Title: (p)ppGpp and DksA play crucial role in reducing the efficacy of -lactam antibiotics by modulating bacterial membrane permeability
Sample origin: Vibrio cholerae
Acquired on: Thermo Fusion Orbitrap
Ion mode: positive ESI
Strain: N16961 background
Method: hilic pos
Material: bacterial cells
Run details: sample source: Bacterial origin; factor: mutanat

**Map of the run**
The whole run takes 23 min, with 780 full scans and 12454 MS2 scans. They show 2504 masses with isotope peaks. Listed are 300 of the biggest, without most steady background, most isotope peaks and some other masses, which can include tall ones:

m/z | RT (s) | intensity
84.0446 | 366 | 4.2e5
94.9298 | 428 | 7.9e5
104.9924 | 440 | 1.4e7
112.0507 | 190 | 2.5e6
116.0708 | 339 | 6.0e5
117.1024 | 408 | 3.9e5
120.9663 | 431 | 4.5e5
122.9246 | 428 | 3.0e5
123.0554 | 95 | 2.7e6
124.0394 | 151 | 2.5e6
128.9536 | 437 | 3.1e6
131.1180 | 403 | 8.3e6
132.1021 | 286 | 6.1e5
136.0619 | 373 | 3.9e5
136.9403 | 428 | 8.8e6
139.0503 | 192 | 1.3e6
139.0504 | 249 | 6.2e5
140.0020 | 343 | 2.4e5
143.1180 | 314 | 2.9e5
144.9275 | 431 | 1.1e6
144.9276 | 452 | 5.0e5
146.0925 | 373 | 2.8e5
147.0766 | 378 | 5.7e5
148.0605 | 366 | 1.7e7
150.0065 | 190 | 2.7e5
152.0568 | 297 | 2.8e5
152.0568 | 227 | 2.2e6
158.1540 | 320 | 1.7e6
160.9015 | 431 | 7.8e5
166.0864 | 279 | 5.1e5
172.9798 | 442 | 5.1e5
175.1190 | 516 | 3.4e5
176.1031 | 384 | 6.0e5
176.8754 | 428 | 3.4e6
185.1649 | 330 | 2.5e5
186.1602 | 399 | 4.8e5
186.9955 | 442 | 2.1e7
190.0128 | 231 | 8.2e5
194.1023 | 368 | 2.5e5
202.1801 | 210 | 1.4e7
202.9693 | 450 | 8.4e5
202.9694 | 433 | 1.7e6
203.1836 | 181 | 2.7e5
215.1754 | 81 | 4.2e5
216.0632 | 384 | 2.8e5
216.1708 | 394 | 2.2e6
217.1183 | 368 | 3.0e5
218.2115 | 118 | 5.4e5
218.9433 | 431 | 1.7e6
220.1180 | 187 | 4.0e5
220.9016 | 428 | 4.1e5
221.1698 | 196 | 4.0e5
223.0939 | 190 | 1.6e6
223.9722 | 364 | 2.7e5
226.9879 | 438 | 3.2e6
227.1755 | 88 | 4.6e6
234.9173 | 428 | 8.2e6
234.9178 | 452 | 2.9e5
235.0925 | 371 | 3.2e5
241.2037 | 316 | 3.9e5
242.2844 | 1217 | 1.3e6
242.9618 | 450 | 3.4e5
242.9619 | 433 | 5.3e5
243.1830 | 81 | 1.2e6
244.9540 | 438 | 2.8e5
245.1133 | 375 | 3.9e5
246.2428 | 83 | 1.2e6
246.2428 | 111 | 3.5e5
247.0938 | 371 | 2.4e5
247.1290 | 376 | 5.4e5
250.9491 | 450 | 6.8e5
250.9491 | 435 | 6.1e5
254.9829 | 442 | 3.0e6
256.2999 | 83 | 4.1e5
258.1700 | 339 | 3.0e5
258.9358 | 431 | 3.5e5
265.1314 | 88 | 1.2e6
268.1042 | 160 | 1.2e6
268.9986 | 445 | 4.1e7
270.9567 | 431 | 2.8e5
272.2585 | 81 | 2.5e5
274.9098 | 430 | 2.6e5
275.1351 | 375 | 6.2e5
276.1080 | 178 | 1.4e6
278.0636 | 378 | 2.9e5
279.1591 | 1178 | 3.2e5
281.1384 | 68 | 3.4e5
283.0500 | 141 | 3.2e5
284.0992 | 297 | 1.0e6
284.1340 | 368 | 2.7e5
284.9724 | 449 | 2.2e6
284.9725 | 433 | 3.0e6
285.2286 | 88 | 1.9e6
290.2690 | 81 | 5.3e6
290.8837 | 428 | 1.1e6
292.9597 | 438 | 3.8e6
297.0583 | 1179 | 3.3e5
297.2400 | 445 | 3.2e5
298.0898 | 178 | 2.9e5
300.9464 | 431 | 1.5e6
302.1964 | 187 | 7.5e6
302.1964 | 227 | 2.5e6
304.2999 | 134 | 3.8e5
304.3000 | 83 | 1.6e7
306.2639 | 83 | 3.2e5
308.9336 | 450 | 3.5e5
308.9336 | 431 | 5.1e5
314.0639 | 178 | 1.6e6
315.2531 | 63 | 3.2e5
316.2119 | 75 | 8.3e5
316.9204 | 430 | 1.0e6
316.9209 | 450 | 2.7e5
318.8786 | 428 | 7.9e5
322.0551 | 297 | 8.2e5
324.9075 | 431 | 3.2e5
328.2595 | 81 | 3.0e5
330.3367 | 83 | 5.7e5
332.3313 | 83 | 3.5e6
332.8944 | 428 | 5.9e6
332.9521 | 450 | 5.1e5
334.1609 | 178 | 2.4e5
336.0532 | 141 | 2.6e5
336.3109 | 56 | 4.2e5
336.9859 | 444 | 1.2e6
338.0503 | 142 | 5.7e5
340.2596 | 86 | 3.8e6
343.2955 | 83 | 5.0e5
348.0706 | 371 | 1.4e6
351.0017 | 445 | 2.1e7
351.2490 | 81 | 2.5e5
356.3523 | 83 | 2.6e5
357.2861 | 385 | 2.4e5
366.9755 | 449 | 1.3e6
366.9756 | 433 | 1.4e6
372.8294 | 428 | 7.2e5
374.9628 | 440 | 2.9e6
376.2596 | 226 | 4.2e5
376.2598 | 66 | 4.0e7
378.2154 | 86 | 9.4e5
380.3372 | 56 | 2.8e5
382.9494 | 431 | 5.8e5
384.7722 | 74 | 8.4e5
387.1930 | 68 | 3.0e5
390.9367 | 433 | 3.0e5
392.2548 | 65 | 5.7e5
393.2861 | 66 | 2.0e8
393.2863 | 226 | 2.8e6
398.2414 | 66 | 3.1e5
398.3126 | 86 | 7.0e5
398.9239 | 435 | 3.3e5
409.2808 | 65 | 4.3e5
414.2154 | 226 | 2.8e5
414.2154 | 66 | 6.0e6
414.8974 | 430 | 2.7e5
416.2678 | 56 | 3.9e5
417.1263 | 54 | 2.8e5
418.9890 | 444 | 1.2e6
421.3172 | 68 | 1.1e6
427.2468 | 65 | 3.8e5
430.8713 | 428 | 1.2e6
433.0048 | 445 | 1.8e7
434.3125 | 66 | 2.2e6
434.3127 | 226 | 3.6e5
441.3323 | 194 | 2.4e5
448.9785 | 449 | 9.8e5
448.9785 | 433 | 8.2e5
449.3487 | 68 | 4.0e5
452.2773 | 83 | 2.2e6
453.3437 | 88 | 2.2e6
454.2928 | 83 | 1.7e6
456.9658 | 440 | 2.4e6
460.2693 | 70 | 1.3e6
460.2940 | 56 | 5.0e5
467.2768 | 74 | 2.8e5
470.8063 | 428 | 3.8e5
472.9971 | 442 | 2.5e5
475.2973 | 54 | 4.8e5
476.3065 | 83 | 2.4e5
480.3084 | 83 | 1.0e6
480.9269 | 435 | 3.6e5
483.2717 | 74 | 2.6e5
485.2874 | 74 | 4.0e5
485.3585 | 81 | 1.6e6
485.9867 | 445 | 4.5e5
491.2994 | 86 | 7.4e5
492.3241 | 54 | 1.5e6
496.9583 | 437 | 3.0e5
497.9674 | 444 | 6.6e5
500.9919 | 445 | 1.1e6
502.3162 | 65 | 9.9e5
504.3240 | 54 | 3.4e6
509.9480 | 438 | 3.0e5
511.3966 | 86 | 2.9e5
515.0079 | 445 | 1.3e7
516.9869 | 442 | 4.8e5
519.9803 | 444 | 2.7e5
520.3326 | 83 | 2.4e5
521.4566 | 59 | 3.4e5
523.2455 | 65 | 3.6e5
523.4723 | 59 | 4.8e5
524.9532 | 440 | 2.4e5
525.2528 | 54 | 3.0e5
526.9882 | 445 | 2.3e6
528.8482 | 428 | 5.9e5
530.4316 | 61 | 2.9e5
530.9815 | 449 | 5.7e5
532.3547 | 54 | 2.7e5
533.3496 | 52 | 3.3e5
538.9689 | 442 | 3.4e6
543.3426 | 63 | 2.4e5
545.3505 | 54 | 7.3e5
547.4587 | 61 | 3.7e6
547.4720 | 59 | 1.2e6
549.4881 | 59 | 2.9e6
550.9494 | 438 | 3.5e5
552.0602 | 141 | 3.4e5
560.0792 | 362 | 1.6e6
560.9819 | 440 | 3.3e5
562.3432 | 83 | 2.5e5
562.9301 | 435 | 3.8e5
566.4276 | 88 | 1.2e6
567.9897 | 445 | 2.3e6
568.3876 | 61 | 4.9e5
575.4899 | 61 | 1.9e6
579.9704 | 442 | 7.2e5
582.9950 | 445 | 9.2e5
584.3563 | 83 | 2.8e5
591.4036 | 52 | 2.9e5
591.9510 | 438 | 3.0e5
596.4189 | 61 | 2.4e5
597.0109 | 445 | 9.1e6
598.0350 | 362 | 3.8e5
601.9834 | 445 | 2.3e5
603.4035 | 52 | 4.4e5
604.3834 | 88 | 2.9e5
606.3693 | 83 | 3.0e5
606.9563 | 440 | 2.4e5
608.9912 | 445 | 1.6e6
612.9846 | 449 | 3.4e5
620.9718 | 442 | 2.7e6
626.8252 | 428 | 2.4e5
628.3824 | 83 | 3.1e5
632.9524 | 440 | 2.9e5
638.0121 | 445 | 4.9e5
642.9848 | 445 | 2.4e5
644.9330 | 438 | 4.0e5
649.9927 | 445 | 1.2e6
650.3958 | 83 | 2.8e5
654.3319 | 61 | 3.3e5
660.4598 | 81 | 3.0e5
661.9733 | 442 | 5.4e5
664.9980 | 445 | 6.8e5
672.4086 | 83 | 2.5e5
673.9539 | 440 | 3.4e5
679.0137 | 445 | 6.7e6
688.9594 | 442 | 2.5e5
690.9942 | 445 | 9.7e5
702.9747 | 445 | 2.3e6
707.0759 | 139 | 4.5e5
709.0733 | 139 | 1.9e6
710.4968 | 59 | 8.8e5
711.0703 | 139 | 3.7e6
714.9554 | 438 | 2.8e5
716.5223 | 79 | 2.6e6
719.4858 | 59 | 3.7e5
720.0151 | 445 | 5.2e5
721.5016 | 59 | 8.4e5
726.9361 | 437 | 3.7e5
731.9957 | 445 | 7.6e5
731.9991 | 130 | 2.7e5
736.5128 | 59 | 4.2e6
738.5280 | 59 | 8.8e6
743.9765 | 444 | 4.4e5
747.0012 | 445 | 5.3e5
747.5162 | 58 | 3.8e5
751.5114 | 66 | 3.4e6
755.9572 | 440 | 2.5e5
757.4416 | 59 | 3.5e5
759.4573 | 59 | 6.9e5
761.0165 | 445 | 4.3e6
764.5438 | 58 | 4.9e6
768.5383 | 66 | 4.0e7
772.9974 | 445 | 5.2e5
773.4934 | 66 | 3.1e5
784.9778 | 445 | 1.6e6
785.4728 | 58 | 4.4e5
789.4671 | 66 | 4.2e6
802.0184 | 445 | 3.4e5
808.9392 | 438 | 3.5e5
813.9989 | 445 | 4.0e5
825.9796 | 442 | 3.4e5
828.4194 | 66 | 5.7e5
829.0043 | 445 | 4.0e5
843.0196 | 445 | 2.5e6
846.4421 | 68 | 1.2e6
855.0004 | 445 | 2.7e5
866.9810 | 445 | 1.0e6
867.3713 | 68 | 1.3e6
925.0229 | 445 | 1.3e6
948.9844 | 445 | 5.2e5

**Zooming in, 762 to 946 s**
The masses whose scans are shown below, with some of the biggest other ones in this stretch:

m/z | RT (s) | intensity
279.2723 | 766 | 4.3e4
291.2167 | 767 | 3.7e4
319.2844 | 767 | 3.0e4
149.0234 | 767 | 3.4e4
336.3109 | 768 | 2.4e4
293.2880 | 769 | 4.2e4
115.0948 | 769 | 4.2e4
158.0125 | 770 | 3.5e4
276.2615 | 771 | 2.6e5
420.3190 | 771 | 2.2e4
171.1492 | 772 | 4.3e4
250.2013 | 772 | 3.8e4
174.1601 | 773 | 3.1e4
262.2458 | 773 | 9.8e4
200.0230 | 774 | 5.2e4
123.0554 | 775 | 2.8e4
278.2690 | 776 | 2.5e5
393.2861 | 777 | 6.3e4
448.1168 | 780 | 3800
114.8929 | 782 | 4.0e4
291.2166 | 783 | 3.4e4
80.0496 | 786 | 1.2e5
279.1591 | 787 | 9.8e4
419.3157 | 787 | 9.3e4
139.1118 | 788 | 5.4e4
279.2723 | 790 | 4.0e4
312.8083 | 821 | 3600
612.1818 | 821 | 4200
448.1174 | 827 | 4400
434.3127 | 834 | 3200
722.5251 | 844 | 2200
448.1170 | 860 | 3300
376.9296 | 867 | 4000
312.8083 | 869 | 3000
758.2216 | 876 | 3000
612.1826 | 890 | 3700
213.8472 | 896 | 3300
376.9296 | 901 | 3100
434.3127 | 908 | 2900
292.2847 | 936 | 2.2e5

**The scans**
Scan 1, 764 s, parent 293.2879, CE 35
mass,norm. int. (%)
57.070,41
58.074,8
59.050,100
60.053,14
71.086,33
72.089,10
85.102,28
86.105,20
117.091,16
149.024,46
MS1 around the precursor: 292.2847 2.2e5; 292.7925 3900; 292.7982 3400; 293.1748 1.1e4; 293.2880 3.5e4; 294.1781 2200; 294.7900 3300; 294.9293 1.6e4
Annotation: Likely formula C16H34O3 ([M+NH4]+, ion C16H38NO3+). The selected precursor is its M+1 isotope peak.

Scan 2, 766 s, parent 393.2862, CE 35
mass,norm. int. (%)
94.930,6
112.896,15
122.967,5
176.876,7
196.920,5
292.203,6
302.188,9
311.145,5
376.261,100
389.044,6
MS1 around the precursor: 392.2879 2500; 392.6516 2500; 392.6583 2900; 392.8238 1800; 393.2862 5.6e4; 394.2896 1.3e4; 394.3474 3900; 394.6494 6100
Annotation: [M+NH4]+ of C21H33N3O3; best candidate, uncertain: CC(C)(C)C(=O)Nc1cc(NC(=O)C(C)(C)C)cc(NC(=O)C(C)(C)C)c1. Likely class: Benzene and substituted derivatives. This scan alone may not settle the call.
Possible structures for C21H33N3O3 [M+NH4]+ (probability): CC(C)(C)C(=O)Nc1cc(NC(=O)C(C)(C)C)cc(NC(=O)C(C)(C)C)c1 (0.55); other (0.45)
Fragment ions: 292.203 C16H26N3O2+ (C5H11NO lost); 376.261 C21H34N3O3+ (NH3 lost)

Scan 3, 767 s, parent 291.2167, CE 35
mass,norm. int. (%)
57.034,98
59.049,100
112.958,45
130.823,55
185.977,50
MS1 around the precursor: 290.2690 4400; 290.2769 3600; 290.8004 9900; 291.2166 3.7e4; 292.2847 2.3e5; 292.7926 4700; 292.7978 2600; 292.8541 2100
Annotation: Ion formula probably C15H31O5+.
Fragment ions: 57.034 C3H5O+; 59.049 C3H7O+

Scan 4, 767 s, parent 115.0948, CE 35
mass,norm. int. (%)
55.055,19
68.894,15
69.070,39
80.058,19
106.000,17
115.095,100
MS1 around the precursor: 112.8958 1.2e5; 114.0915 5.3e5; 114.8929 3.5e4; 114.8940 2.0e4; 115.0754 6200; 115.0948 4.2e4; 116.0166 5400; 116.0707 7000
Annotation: Ion formula C6H12NO+; adduct and structure open. The selected precursor is its M+1 isotope peak. The spectrum may be mixed.

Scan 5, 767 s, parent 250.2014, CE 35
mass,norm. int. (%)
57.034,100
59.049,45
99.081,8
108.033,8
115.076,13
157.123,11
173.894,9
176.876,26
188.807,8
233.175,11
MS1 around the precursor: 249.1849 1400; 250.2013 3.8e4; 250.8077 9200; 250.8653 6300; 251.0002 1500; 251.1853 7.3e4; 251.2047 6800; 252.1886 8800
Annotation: Ion formula probably C12H28NO4+.
Possible structures for C12H24O4 [M+NH4]+ (probability): C=CCOCC(C)OCC(C)OCC(C)O (0.31); 2-[2-(2-prop-2-enoxypropoxy)propoxy]propan-1-ol, C=CCOC(C)COC(C)COC(C)CO (0.05); other (0.64)
Fragment ions: 57.034 C3H5O+; 59.049 C3H7O+ (C9H21NO3 lost); 99.081 C6H11O+; 115.076 C6H11O2+; 157.123 C9H17O2+; 233.175 C12H25O4+ (NH3 lost)

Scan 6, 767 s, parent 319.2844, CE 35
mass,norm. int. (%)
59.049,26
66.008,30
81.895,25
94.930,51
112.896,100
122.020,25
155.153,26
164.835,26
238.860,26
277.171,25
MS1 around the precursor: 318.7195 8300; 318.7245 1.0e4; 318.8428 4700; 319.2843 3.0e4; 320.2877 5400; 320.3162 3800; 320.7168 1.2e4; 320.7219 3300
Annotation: Ion formula probably C18H39O4+. This ion alone may not settle the call. Much of the strong signal is not assigned to this ion.

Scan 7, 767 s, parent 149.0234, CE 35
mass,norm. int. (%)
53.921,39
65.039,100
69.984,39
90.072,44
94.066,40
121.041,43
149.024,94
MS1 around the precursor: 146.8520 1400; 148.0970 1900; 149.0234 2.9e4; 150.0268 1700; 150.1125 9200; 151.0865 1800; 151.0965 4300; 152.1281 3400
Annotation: Ion formula probably C8H5O3+. May be an in-source fragment. Much of the strong signal is not assigned to this ion.

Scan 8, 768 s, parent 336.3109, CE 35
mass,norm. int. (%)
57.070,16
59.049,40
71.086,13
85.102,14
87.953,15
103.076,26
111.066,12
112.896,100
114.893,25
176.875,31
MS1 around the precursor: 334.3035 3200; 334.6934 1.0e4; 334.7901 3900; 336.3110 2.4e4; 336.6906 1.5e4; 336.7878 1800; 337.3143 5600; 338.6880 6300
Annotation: Ion formula probably C18H42NO4+. Much of the strong signal is not assigned to this ion.

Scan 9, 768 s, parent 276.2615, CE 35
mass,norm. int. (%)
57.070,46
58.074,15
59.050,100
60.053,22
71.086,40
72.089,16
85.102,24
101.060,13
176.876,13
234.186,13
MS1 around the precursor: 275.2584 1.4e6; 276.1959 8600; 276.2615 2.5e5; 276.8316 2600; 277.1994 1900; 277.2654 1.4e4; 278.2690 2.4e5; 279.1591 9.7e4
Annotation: Likely formula C16H34O3 ([M+H]+, ion C16H35O3+). The selected precursor is its M+1 isotope peak.

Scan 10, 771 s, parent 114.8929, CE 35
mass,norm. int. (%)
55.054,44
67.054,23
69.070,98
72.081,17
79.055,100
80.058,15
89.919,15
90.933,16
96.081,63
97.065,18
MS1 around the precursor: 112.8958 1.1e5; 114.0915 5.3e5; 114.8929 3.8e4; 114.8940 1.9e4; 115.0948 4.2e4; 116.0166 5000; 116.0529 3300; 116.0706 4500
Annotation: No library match. Formula: undetermined. The spectrum may be mixed.

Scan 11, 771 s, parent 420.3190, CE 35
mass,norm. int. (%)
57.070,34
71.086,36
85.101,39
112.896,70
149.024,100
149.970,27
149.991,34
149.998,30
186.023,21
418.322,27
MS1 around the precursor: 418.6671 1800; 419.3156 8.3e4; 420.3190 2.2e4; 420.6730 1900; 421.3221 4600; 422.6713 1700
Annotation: Ion formula C26H43O4+; adduct and structure open. The selected precursor is its M+1 isotope peak.

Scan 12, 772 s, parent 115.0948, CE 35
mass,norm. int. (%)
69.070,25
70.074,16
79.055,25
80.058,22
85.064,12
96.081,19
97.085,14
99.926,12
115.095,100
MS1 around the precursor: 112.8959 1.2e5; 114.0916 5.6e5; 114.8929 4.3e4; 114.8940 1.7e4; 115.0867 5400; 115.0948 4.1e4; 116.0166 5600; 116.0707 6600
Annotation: Ion formula C6H12NO+; adduct and structure open. The selected precursor is its M+1 isotope peak. The spectrum may be mixed.

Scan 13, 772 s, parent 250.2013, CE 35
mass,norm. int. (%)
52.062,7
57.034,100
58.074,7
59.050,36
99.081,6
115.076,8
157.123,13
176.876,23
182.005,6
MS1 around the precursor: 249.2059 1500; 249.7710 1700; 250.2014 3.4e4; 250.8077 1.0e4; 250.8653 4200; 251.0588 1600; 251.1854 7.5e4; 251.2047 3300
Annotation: Ion formula probably C12H28NO4+.
Possible structures for C12H24O4 [M+NH4]+ (probability): C=CCOCC(C)OCC(C)OCC(C)O (0.31); 2-[2-(2-prop-2-enoxypropoxy)propoxy]propan-1-ol, C=CCOC(C)COC(C)COC(C)CO (0.05); other (0.64)
Fragment ions: 57.034 C3H5O+; 59.050 C3H7O+ (C9H21NO3 lost); 99.081 C6H11O+; 115.076 C6H11O2+; 157.123 C9H17O2+

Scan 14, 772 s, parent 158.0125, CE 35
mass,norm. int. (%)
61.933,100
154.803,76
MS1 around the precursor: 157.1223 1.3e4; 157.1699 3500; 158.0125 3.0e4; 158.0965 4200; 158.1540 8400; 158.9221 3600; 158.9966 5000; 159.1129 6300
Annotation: Reads as inorganic or metal-containing ion. This scan alone may not settle the call.

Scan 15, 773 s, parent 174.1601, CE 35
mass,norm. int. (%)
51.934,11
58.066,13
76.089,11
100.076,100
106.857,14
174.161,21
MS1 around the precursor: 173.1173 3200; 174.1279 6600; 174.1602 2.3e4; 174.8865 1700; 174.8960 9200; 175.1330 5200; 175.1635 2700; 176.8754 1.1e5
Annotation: Likely formula C8H19N3O ([M+H]+, ion C8H20N3O+). Likely class: Carboxylic acids and derivatives.
Possible structures for C8H19N3O [M+H]+ (probability): N-[3-(3-aminopropylamino)propyl]acetamide, CC(=O)NCCCNCCCN (0.44); 4-(3-aminopropylamino)-N-methylbutanamide, CNC(=O)CCCNCCCN (0.03); other (0.53)
Fragment ions: 58.066 C3H8N+ (C5H12N2O lost); 100.076 C5H10NO+ (C3H10N2 lost); 174.161 precursor

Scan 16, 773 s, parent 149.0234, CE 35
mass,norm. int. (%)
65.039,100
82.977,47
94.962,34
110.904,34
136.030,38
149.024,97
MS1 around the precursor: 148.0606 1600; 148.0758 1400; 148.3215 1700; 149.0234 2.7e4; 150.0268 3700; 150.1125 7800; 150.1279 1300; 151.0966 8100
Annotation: Ion formula C8H5O3+; adduct and structure open. May be an in-source fragment.

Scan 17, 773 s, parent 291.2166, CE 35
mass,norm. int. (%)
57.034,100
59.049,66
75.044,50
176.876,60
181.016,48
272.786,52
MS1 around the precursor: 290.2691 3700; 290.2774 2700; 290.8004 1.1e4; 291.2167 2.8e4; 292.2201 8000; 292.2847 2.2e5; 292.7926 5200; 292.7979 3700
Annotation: Ion formula probably C15H31O5+.
Possible structures for C15H30O5 [M+H]+ (probability): C=CCOCC(C)OCC(C)OCC(C)OCC(C)O (0.11); 2-[(5,5,5-triethoxy-4-methylpentoxy)methyl]oxirane, CCOC(OCC)(OCC)C(C)CCCOCC1CO1 (0.03); other (0.86)
Fragment ions: 57.034 C3H5O+; 59.049 C3H7O+; 75.044 C3H7O2+

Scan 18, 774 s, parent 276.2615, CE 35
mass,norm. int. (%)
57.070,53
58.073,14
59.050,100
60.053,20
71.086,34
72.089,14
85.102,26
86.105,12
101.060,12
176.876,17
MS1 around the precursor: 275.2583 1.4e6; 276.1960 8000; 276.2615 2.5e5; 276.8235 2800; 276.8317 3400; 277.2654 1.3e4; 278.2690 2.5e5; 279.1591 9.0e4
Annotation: Likely formula C16H34O3 ([M+H]+, ion C16H35O3+). The selected precursor is its M+1 isotope peak.

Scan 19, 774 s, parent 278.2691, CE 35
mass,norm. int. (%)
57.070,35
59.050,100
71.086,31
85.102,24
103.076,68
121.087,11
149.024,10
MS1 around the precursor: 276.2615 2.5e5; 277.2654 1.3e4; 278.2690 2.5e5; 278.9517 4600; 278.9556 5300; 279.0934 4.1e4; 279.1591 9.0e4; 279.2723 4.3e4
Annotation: [M+NH4]+ of C15H32O3; a weak lead is 1-[2-(2-methoxyethoxy)ethoxy]decane, CCCCCCCCCCOCCOCCOC or something close to it. Likely class: Organooxygen compounds.
Fragment ions: 57.070 C4H9+; 59.050 C3H7O+; 71.086 C5H11+; 85.102 C6H13+; 103.076 C5H11O2+; 121.087 C5H13O3+ (C10H23N lost)

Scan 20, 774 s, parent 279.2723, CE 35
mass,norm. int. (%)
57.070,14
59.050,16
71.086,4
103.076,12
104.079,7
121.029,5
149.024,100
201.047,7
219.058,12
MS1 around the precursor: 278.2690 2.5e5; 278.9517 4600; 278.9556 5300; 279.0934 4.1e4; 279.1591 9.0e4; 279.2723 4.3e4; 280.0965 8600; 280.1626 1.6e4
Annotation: Ion formula C15H36NO3+; adduct and structure open. The selected precursor is its M+1 isotope peak. The spectrum may be mixed.

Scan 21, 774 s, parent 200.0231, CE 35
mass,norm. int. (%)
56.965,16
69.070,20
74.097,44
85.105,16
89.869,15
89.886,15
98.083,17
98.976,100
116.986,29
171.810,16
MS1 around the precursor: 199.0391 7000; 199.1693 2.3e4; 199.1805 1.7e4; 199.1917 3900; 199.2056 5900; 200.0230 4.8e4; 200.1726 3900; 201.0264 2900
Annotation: Reads as inorganic or metal-containing ion.

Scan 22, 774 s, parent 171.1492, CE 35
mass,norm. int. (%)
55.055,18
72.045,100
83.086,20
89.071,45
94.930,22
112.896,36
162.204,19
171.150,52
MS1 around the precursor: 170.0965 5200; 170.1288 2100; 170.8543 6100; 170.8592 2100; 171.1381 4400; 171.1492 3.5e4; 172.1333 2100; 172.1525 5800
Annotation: [M+H]+ of C9H18N2O; best candidate, uncertain: 3-Cyclohexyl-1,1-dimethylurea, CN(C)C(=O)NC1CCCCC1.
Possible structures for C9H18N2O [M+H]+ (probability): 3-Cyclohexyl-1,1-dimethylurea, CN(C)C(=O)NC1CCCCC1 (0.60); N,N,4,4,6-pentamethyl-5,6-dihydro-1,3-oxazin-2-amine, CC1CC(C)(C)N=C(N(C)C)O1 (0.05); other (0.35)
Fragment ions: 55.055 C4H7+ (C5H12N2O lost); 72.045 C3H6NO+ (C6H13N lost); 83.086 C6H11+ (C3H8N2O lost); 89.071 C3H9N2O+ (C6H10 lost); 171.150 precursor

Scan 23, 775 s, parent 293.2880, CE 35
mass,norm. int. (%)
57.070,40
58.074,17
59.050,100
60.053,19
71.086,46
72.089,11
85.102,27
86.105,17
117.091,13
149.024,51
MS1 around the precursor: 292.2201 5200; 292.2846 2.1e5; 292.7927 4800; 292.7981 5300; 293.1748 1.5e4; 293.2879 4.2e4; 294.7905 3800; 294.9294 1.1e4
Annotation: Likely formula C16H34O3 ([M+NH4]+, ion C16H38NO3+). The selected precursor is its M+1 isotope peak.

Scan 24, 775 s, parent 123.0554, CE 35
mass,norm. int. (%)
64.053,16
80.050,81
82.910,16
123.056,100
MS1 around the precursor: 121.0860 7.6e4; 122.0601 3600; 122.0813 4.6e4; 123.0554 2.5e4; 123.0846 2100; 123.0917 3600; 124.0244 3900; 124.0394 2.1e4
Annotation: Likely formula C6H6N2O ([M+H]+, ion C6H7N2O+).
Possible structures for C6H6N2O [M+H]+ (probability): Nicotinamide, NC(=O)c1cccnc1 (0.48); Isonicotinamide, NC(=O)c1ccncc1 (0.20); 4H-pyrrolo[1,2-e][1,2,5]oxadiazine, C1=NOc2cccn2C1 (0.11); other (0.21)
Fragment ions: 80.050 C5H6N+ (HNCO lost); 123.056 precursor

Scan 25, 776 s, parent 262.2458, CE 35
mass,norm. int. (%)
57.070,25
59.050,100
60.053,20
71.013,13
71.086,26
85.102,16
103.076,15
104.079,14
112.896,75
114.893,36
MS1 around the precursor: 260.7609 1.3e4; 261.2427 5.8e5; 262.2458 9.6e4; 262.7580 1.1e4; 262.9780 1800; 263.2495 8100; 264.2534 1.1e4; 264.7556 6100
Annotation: Ion formula C15H33O3+; adduct and structure open. The selected precursor is its M+1 isotope peak.

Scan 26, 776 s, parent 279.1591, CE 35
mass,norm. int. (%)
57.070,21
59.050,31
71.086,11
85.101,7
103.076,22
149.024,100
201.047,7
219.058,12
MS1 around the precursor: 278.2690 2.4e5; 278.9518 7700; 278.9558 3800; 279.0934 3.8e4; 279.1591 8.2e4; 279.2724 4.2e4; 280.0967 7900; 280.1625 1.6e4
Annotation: Likely formula C16H22O4 ([M+H]+, ion C16H23O4+). Likely class: Benzene and substituted derivatives. The spectrum may be mixed.
Possible structures for C16H22O4 [M+H]+ (probability): Octyl hydrogen phthalate, CCCCCCCCOC(=O)c1ccccc1C(=O)O (0.16); Diisobutyl phthalate, CC(C)COC(=O)c1ccccc1C(=O)OCC(C)C (0.08); Dibutyl phthalate, CCCCOC(=O)c1ccccc1C(=O)OCCCC (0.05); other (0.71)
Fragment ions: 57.070 C4H9+; 59.050 C3H7O+; 71.086 C5H11+; 85.101 C6H13+ (C10H10O4 lost); 103.076 C5H11O2+ (C11H12O2 lost); 149.024 C8H5O3+ (C8H18O lost)

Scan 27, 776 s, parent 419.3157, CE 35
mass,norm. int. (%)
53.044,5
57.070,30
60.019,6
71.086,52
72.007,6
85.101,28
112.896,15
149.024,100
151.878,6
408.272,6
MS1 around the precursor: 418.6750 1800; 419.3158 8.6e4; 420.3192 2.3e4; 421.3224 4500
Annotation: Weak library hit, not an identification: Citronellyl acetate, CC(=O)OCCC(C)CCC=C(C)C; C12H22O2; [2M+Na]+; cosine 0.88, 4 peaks. Ranked ion formulas (unconfirmed): C26H43O4+ 0.78. If right, neutral C26H42O4, [M+H]+. Under C26H43O4+: fragment formulas: 149.024 C8H5O3+, 85.101 C6H13+, 71.086 C5H11+, 57.070 C4H9+.

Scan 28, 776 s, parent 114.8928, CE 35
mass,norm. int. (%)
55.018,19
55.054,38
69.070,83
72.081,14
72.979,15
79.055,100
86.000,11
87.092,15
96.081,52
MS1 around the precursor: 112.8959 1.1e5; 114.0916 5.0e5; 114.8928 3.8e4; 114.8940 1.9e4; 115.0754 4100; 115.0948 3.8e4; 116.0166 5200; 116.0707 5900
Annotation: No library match. Formula: undetermined. The spectrum may be mixed.

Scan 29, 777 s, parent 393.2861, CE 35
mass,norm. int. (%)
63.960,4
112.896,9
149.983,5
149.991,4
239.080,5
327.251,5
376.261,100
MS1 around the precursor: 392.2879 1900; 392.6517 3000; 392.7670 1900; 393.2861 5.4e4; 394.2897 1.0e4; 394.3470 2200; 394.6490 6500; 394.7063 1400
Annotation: [M+NH4]+ of C21H33N3O3; best candidate, uncertain: CC(C)(C)C(=O)Nc1cc(NC(=O)C(C)(C)C)cc(NC(=O)C(C)(C)C)c1. Likely class: Benzene and substituted derivatives. This scan alone may not settle the call.
Possible structures for C21H33N3O3 [M+NH4]+ (probability): CC(C)(C)C(=O)Nc1cc(NC(=O)C(C)(C)C)cc(NC(=O)C(C)(C)C)c1 (0.56); other (0.44)
Fragment ions: 376.261 C21H34N3O3+ (NH3 lost)

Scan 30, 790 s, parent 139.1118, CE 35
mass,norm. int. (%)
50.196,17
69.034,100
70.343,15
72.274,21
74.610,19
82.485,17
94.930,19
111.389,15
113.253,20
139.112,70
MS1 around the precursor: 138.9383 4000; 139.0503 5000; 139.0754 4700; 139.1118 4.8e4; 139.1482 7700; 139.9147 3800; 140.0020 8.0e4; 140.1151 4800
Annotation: Likely formula C9H14O ([M+H]+, ion C9H15O+).

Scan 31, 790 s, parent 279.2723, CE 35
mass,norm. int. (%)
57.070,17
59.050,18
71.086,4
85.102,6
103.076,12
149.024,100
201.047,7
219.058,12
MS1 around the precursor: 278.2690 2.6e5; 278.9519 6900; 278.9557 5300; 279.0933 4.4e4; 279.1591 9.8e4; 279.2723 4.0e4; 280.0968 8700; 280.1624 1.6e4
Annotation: Ion formula C15H36NO3+; adduct and structure open. The selected precursor is its M+1 isotope peak. The spectrum may be mixed.

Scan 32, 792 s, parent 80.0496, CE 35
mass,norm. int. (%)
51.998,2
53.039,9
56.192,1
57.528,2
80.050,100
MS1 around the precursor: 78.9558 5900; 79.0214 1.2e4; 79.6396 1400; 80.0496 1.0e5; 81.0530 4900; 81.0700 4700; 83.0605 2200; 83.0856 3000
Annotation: Ion formula C5H6N+; adduct and structure open. This scan alone may not settle the call.
Fragment ions: 53.039 C4H5+ (HCN lost); 80.050 precursor

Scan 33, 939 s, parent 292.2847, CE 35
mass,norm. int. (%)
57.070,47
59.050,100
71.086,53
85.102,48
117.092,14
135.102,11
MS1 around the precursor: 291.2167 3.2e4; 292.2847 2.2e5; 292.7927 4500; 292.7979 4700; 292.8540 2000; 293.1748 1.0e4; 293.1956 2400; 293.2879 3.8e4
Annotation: Likely formula C16H34O3 ([M+NH4]+, ion C16H38NO3+).
Fragment ions: 57.070 C4H9+; 59.050 C3H7O+; 71.086 C5H11+; 85.102 C6H13+; 117.092 C6H13O2+; 135.102 C6H15O3+ (C10H23N lost)

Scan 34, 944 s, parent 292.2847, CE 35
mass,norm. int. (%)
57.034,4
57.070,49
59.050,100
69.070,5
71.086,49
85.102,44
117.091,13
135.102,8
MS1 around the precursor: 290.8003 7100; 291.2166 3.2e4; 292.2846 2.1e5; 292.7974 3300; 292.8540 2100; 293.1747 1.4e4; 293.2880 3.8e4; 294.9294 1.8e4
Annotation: Likely formula C16H34O3 ([M+NH4]+, ion C16H38NO3+).
Fragment ions: 57.034 C3H5O+; 57.070 C4H9+; 59.050 C3H7O+; 69.070 C5H9+; 71.086 C5H11+; 85.102 C6H13+; 117.091 C6H13O2+; 135.102 C6H15O3+ (C10H23N lost)

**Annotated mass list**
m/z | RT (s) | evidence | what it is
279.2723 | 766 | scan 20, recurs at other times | perhaps an isotope peak of C15H36NO3+ (perhaps background, or a peak's tail)
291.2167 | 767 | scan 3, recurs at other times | tentatively C15H31O5+ (perhaps background, or a peak's tail)
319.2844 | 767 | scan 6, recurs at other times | tentatively C18H39O4+ (the spectrum may be mixed) (perhaps background, or a peak's tail)
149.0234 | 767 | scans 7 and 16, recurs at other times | tentatively C8H5O3+ (the spectrum may be mixed) (perhaps background, or a peak's tail)
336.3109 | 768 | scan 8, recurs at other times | tentatively C18H42NO4+ (the spectrum may be mixed) (perhaps background, or a peak's tail)
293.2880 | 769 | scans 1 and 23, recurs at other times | perhaps an isotope peak of C16H38NO3+ (perhaps background, or a peak's tail)
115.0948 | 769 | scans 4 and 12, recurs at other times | perhaps an isotope peak of C6H12NO+ (perhaps background, or a peak's tail)
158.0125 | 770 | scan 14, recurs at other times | probably an inorganic or metal-containing ion (perhaps background, or a peak's tail)
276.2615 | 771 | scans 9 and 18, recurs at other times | perhaps an isotope peak of C16H35O3+ (perhaps background, or a peak's tail)
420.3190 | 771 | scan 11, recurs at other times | perhaps an isotope peak of C26H43O4+ (perhaps background, or a peak's tail)
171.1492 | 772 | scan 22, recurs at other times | tentatively 3-Cyclohexyl-1,1-dimethylurea, C9H18N2O [M+H]+ (perhaps background, or a peak's tail)
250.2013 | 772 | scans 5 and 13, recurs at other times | tentatively C12H28NO4+ (perhaps background, or a peak's tail)
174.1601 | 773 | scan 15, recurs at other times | probably C8H19N3O [M+H]+ (perhaps background, or a peak's tail)
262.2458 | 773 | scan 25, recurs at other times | perhaps an isotope peak of C15H33O3+ (perhaps background, or a peak's tail)
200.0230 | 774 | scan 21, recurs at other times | probably an inorganic or metal-containing ion (perhaps background, or a peak's tail)
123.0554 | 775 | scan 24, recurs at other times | probably C6H6N2O [M+H]+ (perhaps background, or a peak's tail)
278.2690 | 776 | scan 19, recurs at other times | tentatively 1-[2-(2-methoxyethoxy)ethoxy]decane or an isomer, C15H32O3 [M+NH4]+, usually a lab contaminant (perhaps background, or a peak's tail)
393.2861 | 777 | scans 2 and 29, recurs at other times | tentatively CC(C)(C)C(=O)Nc1cc(NC(=O)C(C)(C)C)cc(NC(=O)C(C)(C)C)c1, C21H33N3O3 [M+NH4]+, usually a lab contaminant (perhaps background, or a peak's tail)
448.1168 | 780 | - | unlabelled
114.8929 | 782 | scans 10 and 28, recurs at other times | unlabelled (perhaps background, or a peak's tail)
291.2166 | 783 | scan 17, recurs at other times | tentatively C15H31O5+ (perhaps background, or a peak's tail)
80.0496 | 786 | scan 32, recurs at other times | probably C5H6N+ (perhaps background, or a peak's tail)
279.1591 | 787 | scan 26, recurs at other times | probably C16H22O4 [M+H]+ (the spectrum may be mixed) (perhaps background, or a peak's tail)
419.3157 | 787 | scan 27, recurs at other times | unlabelled (perhaps background, or a peak's tail)
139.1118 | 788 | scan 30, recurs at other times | probably C9H14O [M+H]+ (perhaps background, or a peak's tail)
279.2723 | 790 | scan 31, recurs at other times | perhaps an isotope peak of C15H36NO3+ (perhaps background, or a peak's tail)
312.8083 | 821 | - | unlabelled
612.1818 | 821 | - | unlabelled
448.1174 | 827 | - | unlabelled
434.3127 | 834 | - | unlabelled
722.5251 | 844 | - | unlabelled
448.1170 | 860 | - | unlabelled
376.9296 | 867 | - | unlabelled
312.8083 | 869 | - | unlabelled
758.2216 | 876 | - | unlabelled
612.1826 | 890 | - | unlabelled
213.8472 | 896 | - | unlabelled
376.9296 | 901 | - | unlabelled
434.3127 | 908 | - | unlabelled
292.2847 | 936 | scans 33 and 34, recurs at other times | probably C16H34O3 [M+NH4]+ (perhaps background, or a peak's tail)